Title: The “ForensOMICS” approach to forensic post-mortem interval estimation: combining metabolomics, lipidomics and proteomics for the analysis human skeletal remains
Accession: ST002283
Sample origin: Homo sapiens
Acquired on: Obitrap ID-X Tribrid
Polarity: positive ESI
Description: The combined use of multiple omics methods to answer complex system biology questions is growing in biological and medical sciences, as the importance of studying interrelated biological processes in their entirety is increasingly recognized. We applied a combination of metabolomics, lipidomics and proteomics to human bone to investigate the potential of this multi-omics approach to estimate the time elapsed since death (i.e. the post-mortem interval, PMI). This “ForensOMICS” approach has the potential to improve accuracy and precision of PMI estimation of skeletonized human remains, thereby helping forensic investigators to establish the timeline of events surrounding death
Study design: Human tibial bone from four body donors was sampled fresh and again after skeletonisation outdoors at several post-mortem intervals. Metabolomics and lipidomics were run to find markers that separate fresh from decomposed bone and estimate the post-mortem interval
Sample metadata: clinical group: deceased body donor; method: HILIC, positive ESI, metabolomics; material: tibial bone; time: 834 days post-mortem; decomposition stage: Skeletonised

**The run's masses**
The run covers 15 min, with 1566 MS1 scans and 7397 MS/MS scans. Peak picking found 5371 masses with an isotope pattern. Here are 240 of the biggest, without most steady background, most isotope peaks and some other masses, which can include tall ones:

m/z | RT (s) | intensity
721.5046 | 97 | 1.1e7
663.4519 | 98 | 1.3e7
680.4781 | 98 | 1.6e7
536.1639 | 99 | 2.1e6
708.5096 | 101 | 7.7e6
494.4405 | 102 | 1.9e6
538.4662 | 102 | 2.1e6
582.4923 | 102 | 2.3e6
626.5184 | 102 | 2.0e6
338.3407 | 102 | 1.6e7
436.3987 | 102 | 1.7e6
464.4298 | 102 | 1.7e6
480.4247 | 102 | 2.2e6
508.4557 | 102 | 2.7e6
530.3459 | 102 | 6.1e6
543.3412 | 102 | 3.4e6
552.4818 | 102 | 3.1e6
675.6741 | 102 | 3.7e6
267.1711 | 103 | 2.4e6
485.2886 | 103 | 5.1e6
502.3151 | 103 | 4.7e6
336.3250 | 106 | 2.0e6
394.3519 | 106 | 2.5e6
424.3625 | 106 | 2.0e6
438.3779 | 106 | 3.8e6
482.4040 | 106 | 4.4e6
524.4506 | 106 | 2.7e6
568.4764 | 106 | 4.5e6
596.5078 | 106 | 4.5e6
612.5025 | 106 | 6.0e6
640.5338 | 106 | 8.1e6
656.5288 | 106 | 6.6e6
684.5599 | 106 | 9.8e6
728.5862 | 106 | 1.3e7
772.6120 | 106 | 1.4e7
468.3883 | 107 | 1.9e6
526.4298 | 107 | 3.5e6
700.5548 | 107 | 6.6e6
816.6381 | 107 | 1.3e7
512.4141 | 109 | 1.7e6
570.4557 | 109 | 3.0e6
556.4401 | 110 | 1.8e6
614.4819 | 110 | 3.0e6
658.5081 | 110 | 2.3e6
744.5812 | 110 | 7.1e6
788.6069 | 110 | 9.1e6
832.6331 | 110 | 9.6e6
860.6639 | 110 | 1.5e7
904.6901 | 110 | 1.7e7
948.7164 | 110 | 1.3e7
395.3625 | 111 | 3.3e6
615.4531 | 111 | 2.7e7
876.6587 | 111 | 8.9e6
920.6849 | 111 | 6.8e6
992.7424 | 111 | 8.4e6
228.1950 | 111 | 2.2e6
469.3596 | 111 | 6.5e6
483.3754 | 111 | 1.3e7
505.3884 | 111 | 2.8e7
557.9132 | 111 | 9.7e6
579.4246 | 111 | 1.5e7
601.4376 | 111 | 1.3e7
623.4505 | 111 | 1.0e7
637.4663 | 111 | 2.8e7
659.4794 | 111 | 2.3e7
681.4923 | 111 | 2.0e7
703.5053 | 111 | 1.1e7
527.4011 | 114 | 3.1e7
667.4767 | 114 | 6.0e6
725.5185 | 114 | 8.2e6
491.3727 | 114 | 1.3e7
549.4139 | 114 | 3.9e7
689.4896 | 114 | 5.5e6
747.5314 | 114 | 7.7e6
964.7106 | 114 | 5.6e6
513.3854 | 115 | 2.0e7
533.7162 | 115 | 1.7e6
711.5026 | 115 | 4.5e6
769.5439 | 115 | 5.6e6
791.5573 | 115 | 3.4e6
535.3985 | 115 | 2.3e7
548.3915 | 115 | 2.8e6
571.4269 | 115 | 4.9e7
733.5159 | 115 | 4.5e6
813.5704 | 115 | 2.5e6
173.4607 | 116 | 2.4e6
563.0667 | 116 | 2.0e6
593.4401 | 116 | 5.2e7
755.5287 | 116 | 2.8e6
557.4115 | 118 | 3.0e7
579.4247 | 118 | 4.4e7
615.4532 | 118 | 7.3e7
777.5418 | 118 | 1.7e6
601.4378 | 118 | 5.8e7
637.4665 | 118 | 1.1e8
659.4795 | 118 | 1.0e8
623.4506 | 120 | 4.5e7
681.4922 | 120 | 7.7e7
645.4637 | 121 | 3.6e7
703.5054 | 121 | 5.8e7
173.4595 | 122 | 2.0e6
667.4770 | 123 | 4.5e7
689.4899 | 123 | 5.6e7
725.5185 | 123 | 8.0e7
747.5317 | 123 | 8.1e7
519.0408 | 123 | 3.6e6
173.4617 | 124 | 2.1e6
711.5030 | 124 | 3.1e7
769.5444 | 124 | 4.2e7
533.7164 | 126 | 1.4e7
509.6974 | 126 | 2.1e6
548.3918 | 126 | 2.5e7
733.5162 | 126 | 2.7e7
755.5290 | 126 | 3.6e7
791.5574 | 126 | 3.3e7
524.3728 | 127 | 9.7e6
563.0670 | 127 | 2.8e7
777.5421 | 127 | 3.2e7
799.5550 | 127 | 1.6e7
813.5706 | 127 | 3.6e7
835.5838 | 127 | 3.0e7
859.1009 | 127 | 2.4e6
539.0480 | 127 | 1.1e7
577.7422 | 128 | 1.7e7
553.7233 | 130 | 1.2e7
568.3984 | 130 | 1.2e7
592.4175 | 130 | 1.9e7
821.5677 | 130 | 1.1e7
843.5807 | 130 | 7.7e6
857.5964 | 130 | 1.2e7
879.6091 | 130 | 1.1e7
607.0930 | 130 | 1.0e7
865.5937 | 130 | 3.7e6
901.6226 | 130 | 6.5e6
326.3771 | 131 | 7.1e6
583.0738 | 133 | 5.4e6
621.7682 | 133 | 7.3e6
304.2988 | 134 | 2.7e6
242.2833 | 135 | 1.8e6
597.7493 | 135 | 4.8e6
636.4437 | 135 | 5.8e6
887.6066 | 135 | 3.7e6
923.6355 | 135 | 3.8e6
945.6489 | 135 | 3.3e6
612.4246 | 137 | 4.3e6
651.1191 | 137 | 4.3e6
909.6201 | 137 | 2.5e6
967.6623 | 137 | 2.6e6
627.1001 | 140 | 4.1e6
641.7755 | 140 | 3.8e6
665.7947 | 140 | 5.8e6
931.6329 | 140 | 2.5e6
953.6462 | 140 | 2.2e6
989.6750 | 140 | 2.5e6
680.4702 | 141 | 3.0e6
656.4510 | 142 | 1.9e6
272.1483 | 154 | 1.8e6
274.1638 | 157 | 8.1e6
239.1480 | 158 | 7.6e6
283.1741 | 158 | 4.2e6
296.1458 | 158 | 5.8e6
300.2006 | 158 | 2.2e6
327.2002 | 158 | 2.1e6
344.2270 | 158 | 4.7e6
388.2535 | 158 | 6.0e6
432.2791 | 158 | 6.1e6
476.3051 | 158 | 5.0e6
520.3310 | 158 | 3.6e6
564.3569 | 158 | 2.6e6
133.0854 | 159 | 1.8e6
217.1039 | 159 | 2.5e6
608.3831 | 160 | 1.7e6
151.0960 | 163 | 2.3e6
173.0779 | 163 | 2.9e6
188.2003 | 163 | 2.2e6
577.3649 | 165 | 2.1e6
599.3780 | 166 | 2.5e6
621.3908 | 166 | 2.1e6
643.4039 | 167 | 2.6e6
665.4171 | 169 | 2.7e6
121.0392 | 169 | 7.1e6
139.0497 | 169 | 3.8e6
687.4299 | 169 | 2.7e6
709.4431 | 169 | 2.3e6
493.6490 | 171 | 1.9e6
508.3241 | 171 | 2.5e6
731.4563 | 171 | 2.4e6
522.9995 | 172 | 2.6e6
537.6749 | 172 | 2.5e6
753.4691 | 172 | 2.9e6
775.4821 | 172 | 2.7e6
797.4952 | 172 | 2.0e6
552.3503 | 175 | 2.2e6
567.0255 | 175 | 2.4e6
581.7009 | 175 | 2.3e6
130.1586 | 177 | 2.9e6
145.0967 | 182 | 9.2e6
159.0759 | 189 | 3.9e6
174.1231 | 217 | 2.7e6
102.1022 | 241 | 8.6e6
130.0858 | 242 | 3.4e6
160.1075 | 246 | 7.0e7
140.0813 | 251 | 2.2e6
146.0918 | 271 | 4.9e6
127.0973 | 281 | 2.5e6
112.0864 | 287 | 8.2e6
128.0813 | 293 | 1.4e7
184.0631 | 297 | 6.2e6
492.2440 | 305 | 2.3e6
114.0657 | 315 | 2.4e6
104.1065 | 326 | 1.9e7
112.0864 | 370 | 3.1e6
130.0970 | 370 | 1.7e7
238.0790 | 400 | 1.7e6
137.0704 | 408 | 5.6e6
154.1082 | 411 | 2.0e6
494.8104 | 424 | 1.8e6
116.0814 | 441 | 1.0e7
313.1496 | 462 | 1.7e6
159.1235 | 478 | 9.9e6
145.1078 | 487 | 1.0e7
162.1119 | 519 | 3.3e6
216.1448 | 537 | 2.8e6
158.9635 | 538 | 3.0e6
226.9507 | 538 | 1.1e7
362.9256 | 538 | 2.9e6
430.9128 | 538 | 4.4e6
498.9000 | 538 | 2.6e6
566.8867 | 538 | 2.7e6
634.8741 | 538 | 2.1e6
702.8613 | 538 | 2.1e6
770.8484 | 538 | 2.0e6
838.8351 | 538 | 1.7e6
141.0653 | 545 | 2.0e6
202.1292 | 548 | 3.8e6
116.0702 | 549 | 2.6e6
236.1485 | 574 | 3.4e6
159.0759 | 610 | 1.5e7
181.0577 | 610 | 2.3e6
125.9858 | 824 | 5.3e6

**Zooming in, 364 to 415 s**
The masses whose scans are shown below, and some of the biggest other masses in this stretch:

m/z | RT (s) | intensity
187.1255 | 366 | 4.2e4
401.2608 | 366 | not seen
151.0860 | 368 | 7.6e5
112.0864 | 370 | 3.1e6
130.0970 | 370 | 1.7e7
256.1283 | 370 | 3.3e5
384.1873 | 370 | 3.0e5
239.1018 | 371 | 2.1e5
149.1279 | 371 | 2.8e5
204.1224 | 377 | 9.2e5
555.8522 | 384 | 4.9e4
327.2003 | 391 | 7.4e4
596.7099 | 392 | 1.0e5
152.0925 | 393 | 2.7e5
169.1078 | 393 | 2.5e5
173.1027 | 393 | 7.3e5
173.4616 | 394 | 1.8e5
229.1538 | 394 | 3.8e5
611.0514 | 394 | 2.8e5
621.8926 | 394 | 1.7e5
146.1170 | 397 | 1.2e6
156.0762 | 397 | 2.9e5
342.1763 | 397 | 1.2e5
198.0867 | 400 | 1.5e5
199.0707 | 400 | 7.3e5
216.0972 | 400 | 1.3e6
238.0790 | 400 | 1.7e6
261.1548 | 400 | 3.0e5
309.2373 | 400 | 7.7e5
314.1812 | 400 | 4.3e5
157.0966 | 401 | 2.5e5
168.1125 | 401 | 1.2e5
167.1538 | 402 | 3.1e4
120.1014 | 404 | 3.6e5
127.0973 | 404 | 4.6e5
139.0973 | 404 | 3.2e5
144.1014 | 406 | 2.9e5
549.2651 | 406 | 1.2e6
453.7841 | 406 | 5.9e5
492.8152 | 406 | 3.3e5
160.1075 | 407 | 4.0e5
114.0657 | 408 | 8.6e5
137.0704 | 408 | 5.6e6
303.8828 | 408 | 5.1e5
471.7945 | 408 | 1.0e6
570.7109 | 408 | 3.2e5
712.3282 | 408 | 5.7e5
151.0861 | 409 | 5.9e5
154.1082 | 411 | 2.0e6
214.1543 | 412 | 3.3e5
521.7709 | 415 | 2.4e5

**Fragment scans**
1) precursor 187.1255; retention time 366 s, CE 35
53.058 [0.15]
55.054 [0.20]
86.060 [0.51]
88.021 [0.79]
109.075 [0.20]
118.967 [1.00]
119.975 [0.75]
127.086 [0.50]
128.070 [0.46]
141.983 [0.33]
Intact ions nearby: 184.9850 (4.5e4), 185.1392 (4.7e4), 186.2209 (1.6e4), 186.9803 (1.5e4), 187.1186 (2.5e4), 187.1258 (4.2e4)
The ion is C9H19N2S+. This scan alone may not settle the call. Much of the strong signal is not assigned to this ion.

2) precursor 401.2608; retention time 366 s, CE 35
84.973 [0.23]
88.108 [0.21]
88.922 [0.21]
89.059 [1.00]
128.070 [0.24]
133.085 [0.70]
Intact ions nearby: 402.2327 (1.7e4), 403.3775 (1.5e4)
Unassigned.

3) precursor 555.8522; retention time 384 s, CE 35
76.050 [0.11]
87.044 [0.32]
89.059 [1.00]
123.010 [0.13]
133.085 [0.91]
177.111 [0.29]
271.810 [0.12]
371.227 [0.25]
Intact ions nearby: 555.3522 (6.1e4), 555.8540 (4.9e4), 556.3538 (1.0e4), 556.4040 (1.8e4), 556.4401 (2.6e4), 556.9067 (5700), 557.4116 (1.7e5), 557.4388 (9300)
No confident match or formula. The spectrum may be mixed.

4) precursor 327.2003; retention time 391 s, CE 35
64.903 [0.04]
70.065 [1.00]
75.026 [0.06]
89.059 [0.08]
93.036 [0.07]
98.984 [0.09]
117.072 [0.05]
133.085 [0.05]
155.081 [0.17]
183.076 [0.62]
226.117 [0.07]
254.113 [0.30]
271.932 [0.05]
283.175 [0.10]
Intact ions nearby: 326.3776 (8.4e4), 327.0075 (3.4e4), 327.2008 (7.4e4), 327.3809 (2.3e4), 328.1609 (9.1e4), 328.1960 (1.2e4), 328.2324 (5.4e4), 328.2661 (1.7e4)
Unknown.

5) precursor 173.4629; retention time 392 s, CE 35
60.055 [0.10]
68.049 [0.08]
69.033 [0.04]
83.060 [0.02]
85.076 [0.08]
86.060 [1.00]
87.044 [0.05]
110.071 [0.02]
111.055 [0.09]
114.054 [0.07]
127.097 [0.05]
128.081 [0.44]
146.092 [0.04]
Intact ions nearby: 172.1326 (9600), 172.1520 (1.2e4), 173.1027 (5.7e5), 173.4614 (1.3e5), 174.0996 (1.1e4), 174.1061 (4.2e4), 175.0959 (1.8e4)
Unassigned. The spectrum may be mixed.

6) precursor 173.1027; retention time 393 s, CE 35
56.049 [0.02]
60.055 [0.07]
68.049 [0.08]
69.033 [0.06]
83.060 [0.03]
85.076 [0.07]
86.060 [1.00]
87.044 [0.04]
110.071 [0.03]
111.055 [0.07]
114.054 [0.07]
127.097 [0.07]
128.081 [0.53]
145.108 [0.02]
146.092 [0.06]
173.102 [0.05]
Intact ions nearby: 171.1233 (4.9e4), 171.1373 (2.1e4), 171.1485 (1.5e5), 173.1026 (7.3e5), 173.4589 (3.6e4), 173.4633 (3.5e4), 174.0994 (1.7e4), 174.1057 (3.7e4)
Likely formula C6H12N4O2 ([M+H]+, ion C6H13N4O2+). Confidence 0.96. Class: Carboxylic acids and derivatives.
Annotated peaks: 68.049 = C4H6N+; 69.033 = C4H5O+; 85.076 = C4H9N2+ (C2H4N2O2 lost); 86.060 = C4H8NO+ (C2H5N3O lost); 87.044 = C4H7O2+ (C2H6N4 lost); 111.055 = C5H7N2O+ (CH6N2O lost); 114.054 = C5H8NO2+ (CH5N3 lost); 127.097 = C5H11N4+ (CH2O2 lost); 128.081 = C5H10N3O+ (CH3NO lost); 146.092 = C5H12N3O2+ (HCN lost); 173.102 = C6H13N4O2+ (precursor)

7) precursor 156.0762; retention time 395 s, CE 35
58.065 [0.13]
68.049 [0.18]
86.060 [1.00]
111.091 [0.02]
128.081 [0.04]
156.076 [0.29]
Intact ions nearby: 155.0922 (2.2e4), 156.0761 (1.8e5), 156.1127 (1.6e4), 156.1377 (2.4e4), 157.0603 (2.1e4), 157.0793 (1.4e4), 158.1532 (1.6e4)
Likely formula C6H9N3O2 ([M+H]+, ion C6H10N3O2+). Confidence 0.99.
Annotated peaks: 58.065 = C3H8N+ (C3H2N2O2 lost); 68.049 = C4H6N+ (C2H4N2O2 lost); 86.060 = C4H8NO+ (C2H2N2O lost); 128.081 = C5H10N3O+ (CO lost); 156.076 = C6H10N3O2+ (precursor)

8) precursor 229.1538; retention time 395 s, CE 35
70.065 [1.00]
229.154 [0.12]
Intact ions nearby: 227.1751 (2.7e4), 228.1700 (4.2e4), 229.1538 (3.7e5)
Likely formula C11H20N2O3 ([M+H]+, ion C11H21N2O3+). Confidence 0.99. Class: Carboxylic acids and derivatives.
Annotated peaks: 70.065 = C4H8N+; 229.154 = C11H21N2O3+ (precursor)
Ranked candidates for C11H20N2O3 [M+H]+: Pro-ile, CCC(C)C(NC(=O)C1CCCN1)C(=O)O: 0.33; not listed: 0.67

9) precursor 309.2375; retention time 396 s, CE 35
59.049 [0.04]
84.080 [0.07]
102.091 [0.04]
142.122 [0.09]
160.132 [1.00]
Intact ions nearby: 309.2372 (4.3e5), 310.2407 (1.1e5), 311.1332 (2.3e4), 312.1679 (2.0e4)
Likely formula C14H32N2O5 ([M+H]+, ion C14H33N2O5+). Confidence 0.96. Class: Organonitrogen compounds.
Annotated peaks: 84.080 = C5H10N+; 102.091 = C5H12NO+; 142.122 = C8H16NO+; 160.132 = C8H18NO2+
Ranked candidates for C14H32N2O5 [M+H]+: CC(O)CN(CC[N+]([O-])(CC(C)O)CC(C)O)CC(C)O (in silico): 0.12; CC(O)CN(CCN(CC(C)O)CC(O)CO)CC(C)O (in silico): 0.06; not listed: 0.82

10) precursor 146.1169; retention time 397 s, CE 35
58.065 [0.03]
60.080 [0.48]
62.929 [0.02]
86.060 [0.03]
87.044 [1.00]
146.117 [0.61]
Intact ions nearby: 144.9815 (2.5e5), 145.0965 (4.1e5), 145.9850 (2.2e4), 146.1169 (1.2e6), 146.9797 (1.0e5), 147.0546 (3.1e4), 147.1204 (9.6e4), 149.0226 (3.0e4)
The ion is C7H16NO2+. Confidence 1.00.
Annotated peaks: 60.080 = C3H10N+ (C4H6O2 lost); 87.044 = C4H7O2+ (C3H9N lost); 146.117 = C7H16NO2+ (precursor)

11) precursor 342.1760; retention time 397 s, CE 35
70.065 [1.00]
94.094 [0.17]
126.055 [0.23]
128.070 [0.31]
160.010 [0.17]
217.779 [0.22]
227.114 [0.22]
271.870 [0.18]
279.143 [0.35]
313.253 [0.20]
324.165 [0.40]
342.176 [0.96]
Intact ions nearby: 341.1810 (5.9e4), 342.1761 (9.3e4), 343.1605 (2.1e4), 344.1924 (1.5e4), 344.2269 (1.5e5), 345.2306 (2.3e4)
Ion formula probably C14H24N5O5+. Confidence 0.52.
Annotated peaks: 70.065 = C4H8N+; 126.055 = C6H8NO2+; 128.070 = C6H10NO2+; 227.114 = C11H17NO4+•; 279.143 = C13H19N4O3+ (CH5NO2 lost); 324.165 = C14H22N5O4+ (H2O lost); 342.176 = C14H24N5O5+ (precursor)

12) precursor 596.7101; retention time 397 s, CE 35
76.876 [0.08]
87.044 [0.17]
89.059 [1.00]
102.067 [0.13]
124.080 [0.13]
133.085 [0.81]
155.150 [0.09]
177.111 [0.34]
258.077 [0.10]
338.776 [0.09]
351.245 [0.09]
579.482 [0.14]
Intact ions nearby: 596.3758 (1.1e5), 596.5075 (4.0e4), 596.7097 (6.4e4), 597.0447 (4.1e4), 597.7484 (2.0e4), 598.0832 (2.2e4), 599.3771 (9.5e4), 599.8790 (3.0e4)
Not annotated. The spectrum may be mixed.

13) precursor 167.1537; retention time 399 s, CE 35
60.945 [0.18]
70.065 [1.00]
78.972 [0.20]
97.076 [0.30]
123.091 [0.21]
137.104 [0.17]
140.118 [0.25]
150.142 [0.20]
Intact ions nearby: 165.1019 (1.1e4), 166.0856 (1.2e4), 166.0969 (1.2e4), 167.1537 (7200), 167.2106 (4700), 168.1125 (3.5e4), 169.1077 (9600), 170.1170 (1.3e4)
The ion is C10H19N2+. Confidence 0.98.
Annotated peaks: 70.065 = C4H8N+ (C6H11N lost); 97.076 = C5H9N2+ (C5H10 lost); 123.091 = C7H11N2+ (C3H8 lost)

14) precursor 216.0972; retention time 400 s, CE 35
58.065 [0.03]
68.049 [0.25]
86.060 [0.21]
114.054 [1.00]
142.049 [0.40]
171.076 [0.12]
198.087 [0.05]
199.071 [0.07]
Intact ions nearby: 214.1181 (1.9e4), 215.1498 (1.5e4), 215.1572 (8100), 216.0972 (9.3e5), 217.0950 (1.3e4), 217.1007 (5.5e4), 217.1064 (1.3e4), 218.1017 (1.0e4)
Likely formula C8H13N3O4 ([M+H]+, ion C8H14N3O4+). Confidence 0.99. Class: Carboxylic acids and derivatives.
Annotated peaks: 68.049 = C4H6N+; 86.060 = C4H8NO+; 114.054 = C5H8NO2+; 142.049 = C6H8NO3+ (C2H6N2O lost); 171.076 = C7H11N2O3+ (CH3NO lost); 198.087 = C8H12N3O3+ (H2O lost); 199.071 = C8H11N2O4+ (NH3 lost)
Ranked candidates for C8H13N3O4 [M+H]+: NC(=O)CNC(=O)C1CC(O)CN1C=O (in silico): 0.12; NC(=O)CNC(=O)CN1CC(O)CC1=O: 0.04; not listed: 0.84

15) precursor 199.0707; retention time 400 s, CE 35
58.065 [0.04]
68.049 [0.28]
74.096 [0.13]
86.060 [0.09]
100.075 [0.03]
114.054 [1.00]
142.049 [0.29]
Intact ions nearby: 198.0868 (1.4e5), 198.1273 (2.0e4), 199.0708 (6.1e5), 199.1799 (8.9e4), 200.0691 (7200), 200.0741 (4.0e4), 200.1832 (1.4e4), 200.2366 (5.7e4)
Appears at about the same time as scan 14, and the two masses fit one molecule, C8H13N3O4, as [M+H]+ there and [M+H-NH3]+ here. So this ion is probably C8H11N2O4+.
Annotated peaks: 58.065 = C3H8N+; 68.049 = C4H6N+; 86.060 = C4H8NO+; 114.054 = C5H8NO2+ (C3H3NO2 lost); 142.049 = C6H8NO3+ (C2H3NO lost)

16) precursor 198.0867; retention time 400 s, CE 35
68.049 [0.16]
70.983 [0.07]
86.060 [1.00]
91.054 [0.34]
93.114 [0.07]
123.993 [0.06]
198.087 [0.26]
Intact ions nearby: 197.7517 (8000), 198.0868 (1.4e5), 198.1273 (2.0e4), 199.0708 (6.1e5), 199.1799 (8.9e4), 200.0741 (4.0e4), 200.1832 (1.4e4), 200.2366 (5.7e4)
Comes out with scan 14, and the two masses fit one molecule, C8H13N3O4, as [M+H]+ there and [M+H-H2O]+ here. So this ion is probably C8H12N3O3+.
Annotated peaks: 68.049 = C4H6N+; 86.060 = C4H8NO+; 91.054 = C7H7+; 198.087 = C8H12N3O3+ (precursor)

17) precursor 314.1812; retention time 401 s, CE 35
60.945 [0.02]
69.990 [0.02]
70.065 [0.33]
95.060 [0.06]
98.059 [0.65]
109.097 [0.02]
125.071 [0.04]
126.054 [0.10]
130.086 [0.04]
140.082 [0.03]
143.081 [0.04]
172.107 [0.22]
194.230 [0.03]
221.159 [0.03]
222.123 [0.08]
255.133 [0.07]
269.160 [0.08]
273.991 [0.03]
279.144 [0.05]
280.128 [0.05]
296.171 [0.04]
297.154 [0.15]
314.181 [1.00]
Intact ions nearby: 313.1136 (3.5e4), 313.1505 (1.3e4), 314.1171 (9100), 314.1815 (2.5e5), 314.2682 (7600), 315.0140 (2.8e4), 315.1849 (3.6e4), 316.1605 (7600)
Likely formula C13H23N5O4 ([M+H]+, ion C13H24N5O4+). Confidence 0.97. Class: Carboxylic acids and derivatives.
Annotated peaks: 70.065 = C4H8N+; 95.060 = C5H7N2+; 98.059 = C5H8NO+; 125.071 = C6H9N2O+; 126.054 = C6H8NO2+; 130.086 = C6H12NO2+; 140.082 = C6H10N3O+; 143.081 = C6H11N2O2+; 172.107 = C7H14N3O2+; 222.123 = C11H16N3O2+ (C2H8N2O2 lost); 255.133 = C12H19N2O4+ (CH5N3 lost); 269.160 = C12H21N4O3+ (CH3NO lost); 279.144 = C13H19N4O3+ (H2O + NH3 lost); 296.171 = C13H22N5O3+ (H2O lost); 297.154 = C13H21N4O4+ (NH3 lost); 314.181 = C13H24N5O4+ (precursor)
Ranked candidates for C13H23N5O4 [M+H]+: COC(=O)C(CCCN=C(N)N)NC(=O)C1CCCN1C=O (in silico): 0.15; not listed: 0.85

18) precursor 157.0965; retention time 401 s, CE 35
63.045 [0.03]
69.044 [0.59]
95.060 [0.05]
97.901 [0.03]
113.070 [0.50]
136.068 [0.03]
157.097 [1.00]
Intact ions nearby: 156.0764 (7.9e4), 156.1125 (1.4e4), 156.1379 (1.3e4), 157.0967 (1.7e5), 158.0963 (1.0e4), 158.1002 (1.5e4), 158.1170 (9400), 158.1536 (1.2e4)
The ion is C7H13N2O2+. Confidence 0.99.
Annotated peaks: 69.044 = C3H5N2+ (C4H8O2 lost); 95.060 = C5H7N2+ (C2H6O2 lost); 113.070 = C5H9N2O+ (C2H4O lost); 157.097 = C7H13N2O2+ (precursor)

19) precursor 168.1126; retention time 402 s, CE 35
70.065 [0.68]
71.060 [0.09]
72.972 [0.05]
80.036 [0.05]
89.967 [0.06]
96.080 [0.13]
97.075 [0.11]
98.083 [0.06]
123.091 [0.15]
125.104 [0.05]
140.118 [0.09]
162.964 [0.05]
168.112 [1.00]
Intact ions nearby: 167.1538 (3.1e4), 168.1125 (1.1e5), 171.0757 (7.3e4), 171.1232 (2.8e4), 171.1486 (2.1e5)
The ion is C8H14N3O+. Confidence 1.00.
Annotated peaks: 70.065 = C4H8N+ (C4H6N2O lost); 71.060 = C3H7N2+ (C5H7NO lost); 96.080 = C6H10N+ (C2H4N2O lost); 97.075 = C5H9N2+ (C3H5NO lost); 123.091 = C7H11N2+ (CH3NO lost); 140.118 = C7H14N3+ (CO lost); 168.112 = C8H14N3O+ (precursor)

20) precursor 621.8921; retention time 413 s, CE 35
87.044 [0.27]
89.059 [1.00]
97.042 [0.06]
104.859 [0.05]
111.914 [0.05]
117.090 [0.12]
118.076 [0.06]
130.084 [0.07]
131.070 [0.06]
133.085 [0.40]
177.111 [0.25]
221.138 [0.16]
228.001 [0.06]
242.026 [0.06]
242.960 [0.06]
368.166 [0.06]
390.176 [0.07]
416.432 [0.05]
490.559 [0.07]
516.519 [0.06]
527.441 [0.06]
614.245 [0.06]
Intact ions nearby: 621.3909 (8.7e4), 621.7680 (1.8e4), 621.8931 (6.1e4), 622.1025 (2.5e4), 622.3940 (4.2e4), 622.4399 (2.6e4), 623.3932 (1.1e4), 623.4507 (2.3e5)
Unknown. The spectrum may be mixed.

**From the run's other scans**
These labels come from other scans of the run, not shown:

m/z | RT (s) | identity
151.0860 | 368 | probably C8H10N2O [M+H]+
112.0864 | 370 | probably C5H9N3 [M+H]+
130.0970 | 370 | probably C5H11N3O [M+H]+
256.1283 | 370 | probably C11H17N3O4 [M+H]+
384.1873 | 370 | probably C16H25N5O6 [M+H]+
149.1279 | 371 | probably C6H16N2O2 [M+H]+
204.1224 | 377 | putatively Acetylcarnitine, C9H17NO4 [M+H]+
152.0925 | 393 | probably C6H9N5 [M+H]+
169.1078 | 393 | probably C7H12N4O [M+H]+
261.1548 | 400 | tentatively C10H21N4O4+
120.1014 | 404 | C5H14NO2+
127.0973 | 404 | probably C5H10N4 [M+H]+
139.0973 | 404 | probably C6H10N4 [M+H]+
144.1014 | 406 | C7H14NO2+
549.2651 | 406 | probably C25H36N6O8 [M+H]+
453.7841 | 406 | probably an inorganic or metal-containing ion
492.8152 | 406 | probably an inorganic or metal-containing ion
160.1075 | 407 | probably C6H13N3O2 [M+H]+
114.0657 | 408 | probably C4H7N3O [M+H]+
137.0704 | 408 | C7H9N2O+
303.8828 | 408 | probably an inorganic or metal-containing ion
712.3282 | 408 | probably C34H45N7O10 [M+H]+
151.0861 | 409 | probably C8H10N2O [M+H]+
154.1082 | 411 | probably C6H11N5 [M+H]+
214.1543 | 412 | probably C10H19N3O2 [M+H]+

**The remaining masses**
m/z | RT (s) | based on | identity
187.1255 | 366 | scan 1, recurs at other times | probably C9H19N2S+ (the spectrum may be mixed) (perhaps background, or a peak's tail)
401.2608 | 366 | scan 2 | not assigned
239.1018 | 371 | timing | probably [M+H-NH3]+ of the molecule that gives 256.1283 (C11H17N3O4)
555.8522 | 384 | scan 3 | not assigned
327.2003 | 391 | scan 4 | not assigned
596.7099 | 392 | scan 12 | not assigned
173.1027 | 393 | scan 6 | probably C6H12N4O2 [M+H]+
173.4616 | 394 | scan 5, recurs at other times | not assigned (perhaps background, or a peak's tail)
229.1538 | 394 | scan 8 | probably C11H20N2O3 [M+H]+
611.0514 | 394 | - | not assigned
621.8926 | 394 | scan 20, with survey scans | probably an isotope peak of 621.3910
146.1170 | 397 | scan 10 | C7H16NO2+
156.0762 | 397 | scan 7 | probably C6H9N3O2 [M+H]+
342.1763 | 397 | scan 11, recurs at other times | tentatively C14H24N5O5+ (perhaps background, or a peak's tail)
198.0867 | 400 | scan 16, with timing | probably [M+H-H2O]+ of the molecule that gives 216.0972 (C8H13N3O4)
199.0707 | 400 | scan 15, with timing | probably [M+H-NH3]+ of the molecule that gives 216.0972 (C8H13N3O4)
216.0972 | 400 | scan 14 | probably C8H13N3O4 [M+H]+
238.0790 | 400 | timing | probably [M+Na]+ of the molecule that gives 216.0972 (C8H13N3O4)
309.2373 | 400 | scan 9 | probably C14H32N2O5 [M+H]+
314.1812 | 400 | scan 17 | probably C13H23N5O4 [M+H]+
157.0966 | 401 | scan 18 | C7H13N2O2+
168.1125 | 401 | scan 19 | C8H14N3O+
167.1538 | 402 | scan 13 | C10H19N2+
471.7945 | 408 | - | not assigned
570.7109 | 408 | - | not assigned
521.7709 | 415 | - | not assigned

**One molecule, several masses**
- At 370 s, 2 masses probably come from one molecule, C11H17N3O4: 256.1283 [M+H]+ and 239.1018 [M+H-NH3]+.
- At 400 s, 4 masses probably come from one molecule, C8H13N3O4: 216.0972 [M+H]+, 238.0790 [M+Na]+, 198.0867 [M+H-H2O]+ and 199.0707 [M+H-NH3]+.